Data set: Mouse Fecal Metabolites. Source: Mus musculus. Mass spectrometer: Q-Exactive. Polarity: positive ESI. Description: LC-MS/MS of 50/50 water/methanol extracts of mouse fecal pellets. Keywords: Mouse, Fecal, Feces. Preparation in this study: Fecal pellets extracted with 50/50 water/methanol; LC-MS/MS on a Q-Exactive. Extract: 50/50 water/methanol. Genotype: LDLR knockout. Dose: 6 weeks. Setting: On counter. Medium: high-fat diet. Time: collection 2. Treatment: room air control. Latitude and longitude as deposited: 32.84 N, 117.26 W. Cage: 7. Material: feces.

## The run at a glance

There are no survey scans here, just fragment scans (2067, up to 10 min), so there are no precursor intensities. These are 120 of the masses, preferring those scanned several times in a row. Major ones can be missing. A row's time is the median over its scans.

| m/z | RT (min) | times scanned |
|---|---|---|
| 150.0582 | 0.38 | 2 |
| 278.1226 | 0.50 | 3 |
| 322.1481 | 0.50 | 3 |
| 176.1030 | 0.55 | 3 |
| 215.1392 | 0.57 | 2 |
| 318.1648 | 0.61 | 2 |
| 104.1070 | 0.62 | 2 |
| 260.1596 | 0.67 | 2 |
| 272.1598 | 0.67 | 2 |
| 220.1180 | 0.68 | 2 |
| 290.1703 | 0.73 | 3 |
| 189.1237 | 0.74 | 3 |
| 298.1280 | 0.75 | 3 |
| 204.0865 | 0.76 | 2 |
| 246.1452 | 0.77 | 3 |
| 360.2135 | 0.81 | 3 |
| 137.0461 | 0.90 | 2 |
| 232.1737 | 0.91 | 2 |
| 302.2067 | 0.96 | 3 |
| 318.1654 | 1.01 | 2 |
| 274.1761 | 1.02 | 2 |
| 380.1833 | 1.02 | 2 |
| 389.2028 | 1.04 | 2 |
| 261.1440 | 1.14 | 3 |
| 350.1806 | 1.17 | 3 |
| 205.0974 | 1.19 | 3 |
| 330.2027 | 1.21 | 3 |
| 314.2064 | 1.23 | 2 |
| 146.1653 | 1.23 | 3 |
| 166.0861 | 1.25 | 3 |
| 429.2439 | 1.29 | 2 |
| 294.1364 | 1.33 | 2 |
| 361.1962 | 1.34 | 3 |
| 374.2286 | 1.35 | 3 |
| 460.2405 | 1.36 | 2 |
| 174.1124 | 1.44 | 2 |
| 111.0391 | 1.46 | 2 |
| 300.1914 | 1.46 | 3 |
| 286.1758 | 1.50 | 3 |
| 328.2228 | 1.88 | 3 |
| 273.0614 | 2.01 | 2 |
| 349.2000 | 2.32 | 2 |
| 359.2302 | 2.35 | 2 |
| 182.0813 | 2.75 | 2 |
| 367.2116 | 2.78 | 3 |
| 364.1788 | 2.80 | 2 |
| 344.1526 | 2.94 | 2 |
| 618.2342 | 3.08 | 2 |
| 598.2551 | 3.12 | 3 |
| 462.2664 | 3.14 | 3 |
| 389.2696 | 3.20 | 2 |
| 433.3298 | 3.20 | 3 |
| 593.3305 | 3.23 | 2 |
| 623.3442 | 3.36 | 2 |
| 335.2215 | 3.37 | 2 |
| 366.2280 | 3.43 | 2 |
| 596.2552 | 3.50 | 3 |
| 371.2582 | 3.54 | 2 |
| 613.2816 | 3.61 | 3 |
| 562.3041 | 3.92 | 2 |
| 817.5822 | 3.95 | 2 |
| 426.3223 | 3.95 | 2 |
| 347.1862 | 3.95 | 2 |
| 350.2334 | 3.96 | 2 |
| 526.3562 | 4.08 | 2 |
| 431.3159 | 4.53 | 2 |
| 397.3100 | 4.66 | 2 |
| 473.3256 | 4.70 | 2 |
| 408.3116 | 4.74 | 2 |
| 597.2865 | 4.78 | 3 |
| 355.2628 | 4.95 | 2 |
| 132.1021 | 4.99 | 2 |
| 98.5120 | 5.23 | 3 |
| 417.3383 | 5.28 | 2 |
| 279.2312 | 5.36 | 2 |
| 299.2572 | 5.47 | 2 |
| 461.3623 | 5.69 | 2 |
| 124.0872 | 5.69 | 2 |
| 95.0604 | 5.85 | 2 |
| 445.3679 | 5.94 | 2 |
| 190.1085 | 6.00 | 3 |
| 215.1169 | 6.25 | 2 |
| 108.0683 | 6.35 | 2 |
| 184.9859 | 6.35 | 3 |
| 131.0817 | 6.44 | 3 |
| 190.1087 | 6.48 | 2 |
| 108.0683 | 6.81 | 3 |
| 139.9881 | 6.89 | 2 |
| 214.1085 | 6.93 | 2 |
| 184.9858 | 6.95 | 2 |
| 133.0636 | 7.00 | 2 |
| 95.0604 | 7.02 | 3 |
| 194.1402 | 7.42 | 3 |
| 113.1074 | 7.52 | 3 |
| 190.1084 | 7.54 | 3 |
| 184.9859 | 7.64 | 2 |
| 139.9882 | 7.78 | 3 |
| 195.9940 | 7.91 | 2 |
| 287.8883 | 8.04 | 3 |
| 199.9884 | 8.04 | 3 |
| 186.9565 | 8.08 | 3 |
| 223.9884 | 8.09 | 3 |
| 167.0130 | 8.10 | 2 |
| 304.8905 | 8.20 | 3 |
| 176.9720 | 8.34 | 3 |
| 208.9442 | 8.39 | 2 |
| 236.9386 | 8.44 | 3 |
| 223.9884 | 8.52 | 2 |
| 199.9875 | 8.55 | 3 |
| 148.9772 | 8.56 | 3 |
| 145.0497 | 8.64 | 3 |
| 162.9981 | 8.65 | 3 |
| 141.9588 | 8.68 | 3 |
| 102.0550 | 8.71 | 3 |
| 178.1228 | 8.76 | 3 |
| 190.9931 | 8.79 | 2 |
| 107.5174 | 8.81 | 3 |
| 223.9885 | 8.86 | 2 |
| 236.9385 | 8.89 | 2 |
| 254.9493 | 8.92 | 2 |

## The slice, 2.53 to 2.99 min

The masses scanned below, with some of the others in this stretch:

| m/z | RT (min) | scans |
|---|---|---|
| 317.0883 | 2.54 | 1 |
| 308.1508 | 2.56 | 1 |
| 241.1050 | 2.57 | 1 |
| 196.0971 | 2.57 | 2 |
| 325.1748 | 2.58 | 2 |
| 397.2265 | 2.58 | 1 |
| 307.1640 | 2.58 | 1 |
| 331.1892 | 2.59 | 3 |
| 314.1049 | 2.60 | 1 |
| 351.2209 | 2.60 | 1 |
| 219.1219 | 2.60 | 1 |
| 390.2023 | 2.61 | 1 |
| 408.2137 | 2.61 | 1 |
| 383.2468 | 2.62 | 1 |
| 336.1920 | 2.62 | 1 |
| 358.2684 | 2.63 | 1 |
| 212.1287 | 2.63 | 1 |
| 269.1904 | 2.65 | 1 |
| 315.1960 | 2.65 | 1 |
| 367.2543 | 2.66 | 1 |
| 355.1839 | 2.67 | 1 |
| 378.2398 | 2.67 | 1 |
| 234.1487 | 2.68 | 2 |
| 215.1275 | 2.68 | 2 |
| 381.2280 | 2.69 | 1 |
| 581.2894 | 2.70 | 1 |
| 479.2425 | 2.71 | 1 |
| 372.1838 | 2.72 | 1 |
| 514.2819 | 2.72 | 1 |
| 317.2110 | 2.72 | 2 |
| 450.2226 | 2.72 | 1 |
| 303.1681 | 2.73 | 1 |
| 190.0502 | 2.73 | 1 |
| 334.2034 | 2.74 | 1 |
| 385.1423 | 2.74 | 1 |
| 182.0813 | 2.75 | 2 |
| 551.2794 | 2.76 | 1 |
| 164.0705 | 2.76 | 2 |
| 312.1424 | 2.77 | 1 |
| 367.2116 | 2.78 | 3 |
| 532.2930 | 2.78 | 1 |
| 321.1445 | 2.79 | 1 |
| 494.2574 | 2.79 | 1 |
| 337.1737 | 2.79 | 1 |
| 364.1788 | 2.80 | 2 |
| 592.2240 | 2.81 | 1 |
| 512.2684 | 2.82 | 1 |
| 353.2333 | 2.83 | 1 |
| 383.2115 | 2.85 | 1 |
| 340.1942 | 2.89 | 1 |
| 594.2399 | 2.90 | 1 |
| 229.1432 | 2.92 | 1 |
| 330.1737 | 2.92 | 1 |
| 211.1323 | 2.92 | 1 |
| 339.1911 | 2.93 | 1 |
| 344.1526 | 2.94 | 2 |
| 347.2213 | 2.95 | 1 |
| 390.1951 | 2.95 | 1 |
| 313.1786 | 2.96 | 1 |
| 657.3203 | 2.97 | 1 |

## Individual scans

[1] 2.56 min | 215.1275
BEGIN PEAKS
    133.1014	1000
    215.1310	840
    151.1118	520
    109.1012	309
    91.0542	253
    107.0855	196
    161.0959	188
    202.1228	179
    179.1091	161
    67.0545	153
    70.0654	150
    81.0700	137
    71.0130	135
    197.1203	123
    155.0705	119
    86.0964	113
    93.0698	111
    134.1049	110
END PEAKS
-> Losses from the precursor: 3 H2O to 161.0959, CH2O2 + H2O to 151.1118. Low-mass fragments fit 109.1012 C8H13+, 107.0855 C8H11+, 93.0698 C7H9+, 86.0964 C5H12N+, 81.0700 C6H9+, 71.0130 C3H3O2+, 70.0654 C4H8N+, 67.0545 C5H7+. No formula scored well. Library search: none.

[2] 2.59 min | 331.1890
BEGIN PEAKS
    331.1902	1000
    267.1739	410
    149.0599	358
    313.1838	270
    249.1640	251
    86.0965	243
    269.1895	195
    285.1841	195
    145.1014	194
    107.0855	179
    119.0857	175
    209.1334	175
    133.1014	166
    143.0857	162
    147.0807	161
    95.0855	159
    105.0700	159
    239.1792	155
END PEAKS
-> Losses from the precursor: CH2O2 to 285.1841, CH2O2 + H2O to 267.1739. Low-mass fragments fit 145.1014 C11H13+, 143.0857 C11H11+, 133.1014 C10H13+, 119.0857 C9H11+, 107.0855 C8H11+, 105.0700 C8H9+, 95.0855 C7H11+, 86.0965 C5H12N+. No formula scored well. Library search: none.

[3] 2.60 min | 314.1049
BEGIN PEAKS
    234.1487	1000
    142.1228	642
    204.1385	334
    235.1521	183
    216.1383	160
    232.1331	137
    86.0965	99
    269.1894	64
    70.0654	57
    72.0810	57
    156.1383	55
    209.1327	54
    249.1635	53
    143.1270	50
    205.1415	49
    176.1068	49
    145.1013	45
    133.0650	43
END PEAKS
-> Losses from the precursor: SO3 to 234.1487. Low-mass fragments fit 86.0965 C5H12N+, 72.0810 C4H10N+, 70.0654 C4H8N+. Ranked ion formulas (unconfirmed): C14H20NO5S+, score 0.31. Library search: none.

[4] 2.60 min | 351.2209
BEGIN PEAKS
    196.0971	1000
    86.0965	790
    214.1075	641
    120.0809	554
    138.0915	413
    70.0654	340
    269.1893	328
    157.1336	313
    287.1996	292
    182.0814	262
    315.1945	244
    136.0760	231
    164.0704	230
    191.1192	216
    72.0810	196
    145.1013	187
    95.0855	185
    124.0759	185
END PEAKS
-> Low-mass fragments fit 145.1013 C11H13+, 136.0760 C8H10NO+, 120.0809 C8H10N+, 95.0855 C7H11+, 86.0965 C5H12N+, 72.0810 C4H10N+, 70.0654 C4H8N+. No formula scored well. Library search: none.

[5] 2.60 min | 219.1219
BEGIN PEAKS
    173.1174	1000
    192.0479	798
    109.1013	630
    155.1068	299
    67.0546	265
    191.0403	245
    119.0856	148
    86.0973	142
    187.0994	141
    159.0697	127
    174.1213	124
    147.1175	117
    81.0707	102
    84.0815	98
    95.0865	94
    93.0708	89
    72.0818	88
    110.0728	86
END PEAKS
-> Losses from the precursor: CH2O2 to 173.1174, CH2O2 + H2O to 155.1068. Low-mass fragments fit 147.1175 C11H15+, 119.0856 C9H11+, 109.1013 C8H13+, 95.0865 C7H11+, 93.0708 C7H9+, 86.0973 C5H12N+, 84.0815 C5H10N+, 81.0707 C6H9+, 72.0818 C4H10N+, 67.0546 C5H7+. No formula scored well. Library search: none.

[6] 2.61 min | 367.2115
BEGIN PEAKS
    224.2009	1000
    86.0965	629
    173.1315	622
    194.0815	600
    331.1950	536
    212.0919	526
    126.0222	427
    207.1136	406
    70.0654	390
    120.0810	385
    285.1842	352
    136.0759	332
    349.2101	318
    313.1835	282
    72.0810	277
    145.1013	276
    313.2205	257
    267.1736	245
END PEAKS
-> Low-mass fragments fit 145.1013 C11H13+, 120.0810 C8H10N+, 86.0965 C5H12N+, 72.0810 C4H10N+, 70.0654 C4H8N+. No formula scored well. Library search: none.

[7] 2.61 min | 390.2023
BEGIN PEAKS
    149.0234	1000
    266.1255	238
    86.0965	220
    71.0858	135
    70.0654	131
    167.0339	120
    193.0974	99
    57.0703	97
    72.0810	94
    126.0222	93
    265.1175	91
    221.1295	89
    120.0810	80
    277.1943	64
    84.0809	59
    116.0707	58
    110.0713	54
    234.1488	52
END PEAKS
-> Low-mass fragments fit 120.0810 C8H10N+, 116.0707 C5H10NO2+, 86.0965 C5H12N+, 84.0809 C5H10N+, 72.0810 C4H10N+, 71.0858 C5H11+, 70.0654 C4H8N+, 57.0703 C4H9+. Ranked ion formulas (unconfirmed): C20H28N3O5+, score 0.36. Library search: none.

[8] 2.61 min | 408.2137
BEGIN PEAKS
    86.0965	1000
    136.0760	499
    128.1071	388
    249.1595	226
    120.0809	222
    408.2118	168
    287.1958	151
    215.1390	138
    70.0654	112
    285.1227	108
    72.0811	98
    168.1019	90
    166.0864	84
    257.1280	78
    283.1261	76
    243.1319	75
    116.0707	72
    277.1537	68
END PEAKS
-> C20H30N3O6+; most likely C20H29N3O6 as [M+H]+. No structure assigned. Confidence 0.91. Likely class: Polypeptides.
Annotated peaks: 70.0654 = C4H8N+; 72.0811 = C4H10N+; 86.0965 = C5H12N+; 116.0707 = C5H10NO2+; 120.0809 = C8H10N+; 128.1071 = C7H14NO+; 136.0760 = C8H10NO+; 166.0864 = C9H12NO2+; 168.1019 = C9H14NO2+; 215.1390 = C10H19N2O3+; 249.1595 = C14H21N2O2+; 257.1280 = C15H17N2O2+; 277.1537 = C15H21N2O3+; 285.1227 = C13H19NO6+•; 287.1958 = C14H27N2O4+; 408.2118 = C20H30N3O6+ precursor
Possible structures for C20H29N3O6 [M+H]+ (probability): 0.08 Glu-Leu-Phe, CC(C)CC(NC(=O)C(N)CCC(=O)O)C(=O)NC(Cc1ccccc1)C(=O)O; 0.03 Glu-Ile-Phe, CCC(C)C(NC(=O)C(N)CCC(=O)O)C(=O)NC(Cc1ccccc1)C(=O)O; 0.89 other

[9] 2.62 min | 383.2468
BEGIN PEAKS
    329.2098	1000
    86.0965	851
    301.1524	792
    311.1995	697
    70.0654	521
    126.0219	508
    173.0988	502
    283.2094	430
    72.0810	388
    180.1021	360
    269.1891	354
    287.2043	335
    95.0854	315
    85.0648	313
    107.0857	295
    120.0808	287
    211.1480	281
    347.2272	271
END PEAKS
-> Losses from the precursor: 2 H2O to 347.2272. Low-mass fragments fit 120.0808 C8H10N+, 107.0857 C8H11+, 95.0854 C7H11+, 86.0965 C5H12N+, 72.0810 C4H10N+, 70.0654 C4H8N+. No formula scored well. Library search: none.

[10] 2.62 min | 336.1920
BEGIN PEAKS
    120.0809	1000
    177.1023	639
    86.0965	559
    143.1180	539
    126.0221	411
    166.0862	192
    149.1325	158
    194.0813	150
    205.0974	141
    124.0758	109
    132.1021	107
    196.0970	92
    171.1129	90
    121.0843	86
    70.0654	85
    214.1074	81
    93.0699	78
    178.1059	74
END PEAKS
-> Tentatively Gly-Leu-Phe, CC(C)CC(NC(=O)CN)C(=O)NC(Cc1ccccc1)C(=O)O or a related isomer (C17H25N3O4, [M+H]+). Confidence 0.51.
Annotated peaks: 70.0654 = C4H8N+; 86.0965 = C5H12N+; 93.0699 = C7H9+; 120.0809 = C8H10N+; 124.0758 = C7H10NO+; 132.1021 = C6H14NO2+; 143.1180 = C7H15N2O+; 149.1325 = C11H17+; 166.0862 = C9H12NO2+; 171.1129 = C8H15N2O2+; 177.1023 = C10H13N2O+; 194.0813 = C10H12NO3+; 196.0970 = C10H14NO3+; 205.0974 = C11H13N2O2+; 214.1074 = C10H16NO4+
Possible structures for C17H25N3O4 [M+H]+ (probability): 0.29 Gly-Leu-Phe, CC(C)CC(NC(=O)CN)C(=O)NC(Cc1ccccc1)C(=O)O; 0.05 Gly-Phe-Leu, CC(C)CC(NC(=O)C(Cc1ccccc1)NC(=O)CN)C(=O)O; 0.05 Gly-Phe-Ile, CCC(C)C(NC(=O)C(Cc1ccccc1)NC(=O)CN)C(=O)O; 0.05 Gly-Ile-Phe, CCC(C)C(NC(=O)CN)C(=O)NC(Cc1ccccc1)C(=O)O; 0.56 other

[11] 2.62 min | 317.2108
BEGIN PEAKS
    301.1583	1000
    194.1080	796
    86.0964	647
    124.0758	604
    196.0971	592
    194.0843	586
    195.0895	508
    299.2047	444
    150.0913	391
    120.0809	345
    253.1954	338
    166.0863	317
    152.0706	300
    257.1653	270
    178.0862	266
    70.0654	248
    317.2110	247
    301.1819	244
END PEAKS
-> Losses from the precursor: CH2O2 + H2O to 253.1954. Low-mass fragments fit 86.0964 C5H12N+, 70.0654 C4H8N+. No formula scored well. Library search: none.

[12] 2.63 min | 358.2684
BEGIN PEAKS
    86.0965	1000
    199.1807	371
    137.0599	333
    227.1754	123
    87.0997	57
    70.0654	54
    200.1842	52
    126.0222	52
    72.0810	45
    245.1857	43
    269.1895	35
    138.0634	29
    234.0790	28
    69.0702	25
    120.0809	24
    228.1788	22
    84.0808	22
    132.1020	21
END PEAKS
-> C18H36N3O4+; most likely C18H35N3O4 as [M+H]+. No structure assigned. Confidence 0.95.
Annotated peaks: 70.0654 = C4H8N+; 72.0810 = C4H10N+; 86.0965 = C5H12N+; 137.0599 = C8H9O2+; 199.1807 = C11H23N2O+; 227.1754 = C12H23N2O2+; 245.1857 = C12H25N2O3+
Possible structures for C18H35N3O4 [M+H]+ (probability): 0.15 Leu-leu-leu, CC(C)CC(N)C(=O)NC(CC(C)C)C(=O)NC(CC(C)C)C(=O)O; 0.04 Ile-Ile-Ile, CCC(C)C(N)C(=O)NC(C(=O)NC(C(=O)O)C(C)CC)C(C)CC; 0.81 other

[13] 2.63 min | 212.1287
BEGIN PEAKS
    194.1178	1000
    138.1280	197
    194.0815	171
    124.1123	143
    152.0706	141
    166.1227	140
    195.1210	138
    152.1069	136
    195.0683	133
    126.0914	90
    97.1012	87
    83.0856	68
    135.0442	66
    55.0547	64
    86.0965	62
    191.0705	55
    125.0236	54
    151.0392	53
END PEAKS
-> C11H18NO3+; most likely C11H17NO3 as [M+H]+. No structure assigned. Confidence 0.81.
Annotated peaks: 55.0547 = C4H7+; 83.0856 = C6H11+; 86.0965 = C5H12N+; 97.1012 = C7H13+; 124.1123 = C8H14N+; 125.0236 = C6H5O3+; 126.0914 = C7H12NO+; 135.0442 = C8H7O2+; 138.1280 = C9H16N+; 152.0706 = C8H10NO2+; 152.1069 = C9H14NO+; 166.1227 = C10H16NO+; 194.1178 = C11H16NO2+

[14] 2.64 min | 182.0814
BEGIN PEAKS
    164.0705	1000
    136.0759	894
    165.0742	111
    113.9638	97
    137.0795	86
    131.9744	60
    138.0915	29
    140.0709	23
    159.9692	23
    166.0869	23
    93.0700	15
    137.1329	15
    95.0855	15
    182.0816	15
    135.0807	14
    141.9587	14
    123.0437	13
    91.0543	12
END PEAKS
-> Ion formula C9H12NO3+; adduct and structure open. Confidence 0.99.
Annotated peaks: 136.0759 = C8H10NO+; 164.0705 = C9H10NO2+; 182.0816 = C9H12NO3+ precursor

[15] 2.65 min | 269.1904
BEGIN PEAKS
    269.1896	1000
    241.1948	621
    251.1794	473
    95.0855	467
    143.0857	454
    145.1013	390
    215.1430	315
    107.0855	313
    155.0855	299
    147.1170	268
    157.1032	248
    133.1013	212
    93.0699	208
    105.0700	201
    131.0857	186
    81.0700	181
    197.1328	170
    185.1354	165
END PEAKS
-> Losses from the precursor: H2O to 251.1794, CO to 241.1948. Low-mass fragments fit 155.0855 C12H11+, 147.1170 C11H15+, 145.1013 C11H13+, 143.0857 C11H11+, 133.1013 C10H13+, 131.0857 C10H11+, 107.0855 C8H11+, 105.0700 C8H9+, 95.0855 C7H11+, 93.0699 C7H9+, 81.0700 C6H9+. No formula scored well. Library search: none.

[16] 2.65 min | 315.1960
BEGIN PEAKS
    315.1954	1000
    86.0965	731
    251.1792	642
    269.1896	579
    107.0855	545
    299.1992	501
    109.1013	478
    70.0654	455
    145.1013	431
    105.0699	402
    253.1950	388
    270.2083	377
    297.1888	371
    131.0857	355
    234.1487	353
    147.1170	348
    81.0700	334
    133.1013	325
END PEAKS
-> Losses from the precursor: CH2O2 to 269.1896, CH2O2 + H2O to 251.1792. Low-mass fragments fit 147.1170 C11H15+, 145.1013 C11H13+, 133.1013 C10H13+, 131.0857 C10H11+, 109.1013 C8H13+, 107.0855 C8H11+, 105.0699 C8H9+, 86.0965 C5H12N+, 81.0700 C6H9+, 70.0654 C4H8N+. No formula scored well. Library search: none.

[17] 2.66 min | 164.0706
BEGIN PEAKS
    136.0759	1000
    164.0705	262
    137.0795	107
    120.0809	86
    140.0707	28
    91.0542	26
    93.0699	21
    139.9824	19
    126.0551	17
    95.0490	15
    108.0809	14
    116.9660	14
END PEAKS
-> Tentatively Tyrosine, NC(Cc1ccc(O)cc1)C(=O)O or a related isomer (C9H11NO3, [M+H-H2O]+). A better scan would help confirm this. Confidence 0.51.
Annotated peaks: 120.0809 = C8H10N+; 136.0759 = C8H10NO+; 164.0705 = C9H10NO2+ precursor

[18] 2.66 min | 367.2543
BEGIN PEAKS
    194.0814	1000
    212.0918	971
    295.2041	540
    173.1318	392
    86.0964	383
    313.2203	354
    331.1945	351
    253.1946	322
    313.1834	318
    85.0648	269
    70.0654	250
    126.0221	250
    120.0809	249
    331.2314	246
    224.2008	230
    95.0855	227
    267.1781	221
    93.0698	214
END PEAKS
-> Low-mass fragments fit 120.0809 C8H10N+, 95.0855 C7H11+, 93.0698 C7H9+, 86.0964 C5H12N+, 70.0654 C4H8N+. No formula scored well. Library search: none.

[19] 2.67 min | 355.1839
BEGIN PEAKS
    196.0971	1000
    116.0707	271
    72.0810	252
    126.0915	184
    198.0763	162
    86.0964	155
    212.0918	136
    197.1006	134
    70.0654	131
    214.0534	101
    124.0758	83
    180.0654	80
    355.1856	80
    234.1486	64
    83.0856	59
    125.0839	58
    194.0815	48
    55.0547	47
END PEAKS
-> Low-mass fragments fit 116.0707 C5H10NO2+, 86.0964 C5H12N+, 83.0856 C6H11+, 72.0810 C4H10N+, 70.0654 C4H8N+. No formula scored well. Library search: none.

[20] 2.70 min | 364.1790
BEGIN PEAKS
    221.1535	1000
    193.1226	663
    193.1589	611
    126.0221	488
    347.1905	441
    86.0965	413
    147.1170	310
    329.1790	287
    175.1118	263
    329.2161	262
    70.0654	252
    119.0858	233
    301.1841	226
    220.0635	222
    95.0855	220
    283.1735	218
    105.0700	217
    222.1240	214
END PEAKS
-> A weak lead: FA 14:2;O2 amide of taurine, C16H29NO6S, [M+H]+. A better scan would help confirm this. Confidence 0.60.
Annotated peaks: 70.0654 = C4H8N+; 86.0965 = C5H12N+; 95.0855 = C7H11+; 105.0700 = C8H9+; 119.0858 = C9H11+; 126.0221 = C2H8NO3S+; 147.1170 = C11H15+; 175.1118 = C12H15O+; 193.1226 = C12H17O2+; 193.1589 = C13H21O+; 220.0635 = C8H14NO4S+; 221.1535 = C14H21O2+; 222.1240 = C13H18O3+•

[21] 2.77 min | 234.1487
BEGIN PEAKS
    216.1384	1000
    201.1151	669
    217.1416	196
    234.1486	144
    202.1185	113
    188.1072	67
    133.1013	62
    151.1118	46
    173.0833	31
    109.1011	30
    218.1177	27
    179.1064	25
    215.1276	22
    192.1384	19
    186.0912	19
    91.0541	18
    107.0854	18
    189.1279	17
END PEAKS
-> Ion formula C14H20NO2+; adduct and structure open. Confidence 1.00. Likely class: Indoles and derivatives.
Annotated peaks: 133.1013 = C10H13+; 151.1118 = C10H15O+; 188.1072 = C12H14NO+; 201.1151 = C13H15NO+•; 216.1384 = C14H18NO+; 234.1486 = C14H20NO2+ precursor

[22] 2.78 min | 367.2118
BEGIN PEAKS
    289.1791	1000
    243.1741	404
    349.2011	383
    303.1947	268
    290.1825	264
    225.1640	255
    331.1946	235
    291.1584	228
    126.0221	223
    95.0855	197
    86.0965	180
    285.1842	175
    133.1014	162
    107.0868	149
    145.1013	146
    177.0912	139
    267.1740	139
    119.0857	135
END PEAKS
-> Losses from the precursor: H2O to 349.2011, CH2O2 + H2O to 303.1947. Low-mass fragments fit 145.1013 C11H13+, 133.1014 C10H13+, 119.0857 C9H11+, 95.0855 C7H11+, 86.0965 C5H12N+. Ranked ion formulas (unconfirmed): C21H27N4O2+, score 0.19. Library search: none.

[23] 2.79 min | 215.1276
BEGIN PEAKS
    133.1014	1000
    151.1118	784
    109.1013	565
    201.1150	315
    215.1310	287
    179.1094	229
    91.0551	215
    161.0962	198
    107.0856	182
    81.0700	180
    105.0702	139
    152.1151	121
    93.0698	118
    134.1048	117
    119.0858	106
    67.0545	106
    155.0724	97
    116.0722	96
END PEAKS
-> A weak lead: FA 11:2;O2, C11H18O4, [M+H]+. Confidence 0.65.
Annotated peaks: 67.0545 = C5H7+; 81.0700 = C6H9+; 91.0551 = C7H7+; 93.0698 = C7H9+; 105.0702 = C8H9+; 107.0856 = C8H11+; 109.1013 = C8H13+; 119.0858 = C9H11+; 133.1014 = C10H13+; 151.1118 = C10H15O+; 161.0962 = C11H13O+

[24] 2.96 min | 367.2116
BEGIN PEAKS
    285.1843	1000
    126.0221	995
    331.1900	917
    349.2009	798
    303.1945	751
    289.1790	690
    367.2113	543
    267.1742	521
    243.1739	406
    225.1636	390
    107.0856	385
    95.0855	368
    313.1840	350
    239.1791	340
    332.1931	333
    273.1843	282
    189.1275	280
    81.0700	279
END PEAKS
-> Losses from the precursor: H2O to 349.2009, 2 H2O to 331.1900, CH2O2 + H2O to 303.1945. Low-mass fragments fit 107.0856 C8H11+, 95.0855 C7H11+, 81.0700 C6H9+. No formula scored well. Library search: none.

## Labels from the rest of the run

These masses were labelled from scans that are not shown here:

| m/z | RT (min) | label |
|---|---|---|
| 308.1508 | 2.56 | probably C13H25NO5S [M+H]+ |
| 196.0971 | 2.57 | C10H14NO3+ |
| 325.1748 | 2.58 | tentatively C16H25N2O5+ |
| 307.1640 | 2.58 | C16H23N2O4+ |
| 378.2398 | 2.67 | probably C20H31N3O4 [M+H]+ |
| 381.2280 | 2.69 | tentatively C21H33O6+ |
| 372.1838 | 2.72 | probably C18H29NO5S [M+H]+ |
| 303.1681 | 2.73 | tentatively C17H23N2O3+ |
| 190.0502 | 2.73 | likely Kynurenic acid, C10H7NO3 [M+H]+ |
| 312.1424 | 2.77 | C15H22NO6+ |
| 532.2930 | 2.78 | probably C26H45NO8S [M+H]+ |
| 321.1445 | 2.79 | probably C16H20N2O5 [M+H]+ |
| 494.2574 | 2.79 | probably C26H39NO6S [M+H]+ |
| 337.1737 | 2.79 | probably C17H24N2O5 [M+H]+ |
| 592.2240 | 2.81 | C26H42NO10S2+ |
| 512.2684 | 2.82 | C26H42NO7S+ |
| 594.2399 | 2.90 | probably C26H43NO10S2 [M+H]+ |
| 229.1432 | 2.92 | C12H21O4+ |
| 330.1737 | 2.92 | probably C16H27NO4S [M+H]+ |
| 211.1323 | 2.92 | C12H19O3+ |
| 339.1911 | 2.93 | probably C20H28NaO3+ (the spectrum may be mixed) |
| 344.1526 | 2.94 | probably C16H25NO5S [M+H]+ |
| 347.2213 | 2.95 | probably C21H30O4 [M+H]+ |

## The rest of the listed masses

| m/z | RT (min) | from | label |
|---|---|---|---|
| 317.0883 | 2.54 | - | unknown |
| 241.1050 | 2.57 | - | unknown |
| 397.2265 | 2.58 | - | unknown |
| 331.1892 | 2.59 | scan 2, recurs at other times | unknown (perhaps background, or a peak's tail) |
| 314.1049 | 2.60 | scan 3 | unknown |
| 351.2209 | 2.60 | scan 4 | unknown |
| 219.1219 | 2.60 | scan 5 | unknown |
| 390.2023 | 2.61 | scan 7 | unknown |
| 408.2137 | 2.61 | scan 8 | probably C20H29N3O6 [M+H]+ |
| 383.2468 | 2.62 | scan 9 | unknown |
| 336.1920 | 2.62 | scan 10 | tentatively Gly-Leu-Phe or an isomer, C17H25N3O4 [M+H]+ |
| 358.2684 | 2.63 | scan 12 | probably C18H35N3O4 [M+H]+ |
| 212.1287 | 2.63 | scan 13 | probably C11H17NO3 [M+H]+ |
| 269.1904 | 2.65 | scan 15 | unknown |
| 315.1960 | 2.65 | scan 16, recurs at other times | unknown (perhaps background, or a peak's tail) |
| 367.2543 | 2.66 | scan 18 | unknown |
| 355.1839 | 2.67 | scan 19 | unknown |
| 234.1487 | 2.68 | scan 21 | C14H20NO2+ |
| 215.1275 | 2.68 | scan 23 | tentatively FA 11:2;O2, C11H18O4 [M+H]+ |
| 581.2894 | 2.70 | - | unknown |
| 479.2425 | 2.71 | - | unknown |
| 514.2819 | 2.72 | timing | probably [M+H-H2O]+ of the molecule that gives 532.2930 (C26H45NO8S) |
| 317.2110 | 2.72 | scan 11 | unknown |
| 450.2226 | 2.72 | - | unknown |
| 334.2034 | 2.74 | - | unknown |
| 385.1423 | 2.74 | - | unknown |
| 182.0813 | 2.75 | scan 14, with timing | probably [M+H]+ of the molecule that gives 164.0705 (tentatively Tyrosine or an isomer) |
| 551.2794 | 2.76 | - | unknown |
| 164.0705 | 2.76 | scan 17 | tentatively Tyrosine or an isomer, C9H11NO3 [M+H-H2O]+ |
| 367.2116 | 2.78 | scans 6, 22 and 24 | unknown |
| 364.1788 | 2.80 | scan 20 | tentatively FA 14:2;O2 amide of taurine, C16H29NO6S [M+H]+ |
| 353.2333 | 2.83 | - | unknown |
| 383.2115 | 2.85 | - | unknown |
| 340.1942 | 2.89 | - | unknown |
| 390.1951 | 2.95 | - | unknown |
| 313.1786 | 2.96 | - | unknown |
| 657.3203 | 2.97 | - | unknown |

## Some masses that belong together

- At 2.76 min, 2 masses probably come from one molecule, tentatively Tyrosine or an isomer (C9H11NO3): 164.0705 [M+H-H2O]+ and 182.0813 [M+H]+.
- At 2.78 min, 2 masses probably come from one molecule, C26H45NO8S: 532.2930 [M+H]+ and 514.2819 [M+H-H2O]+.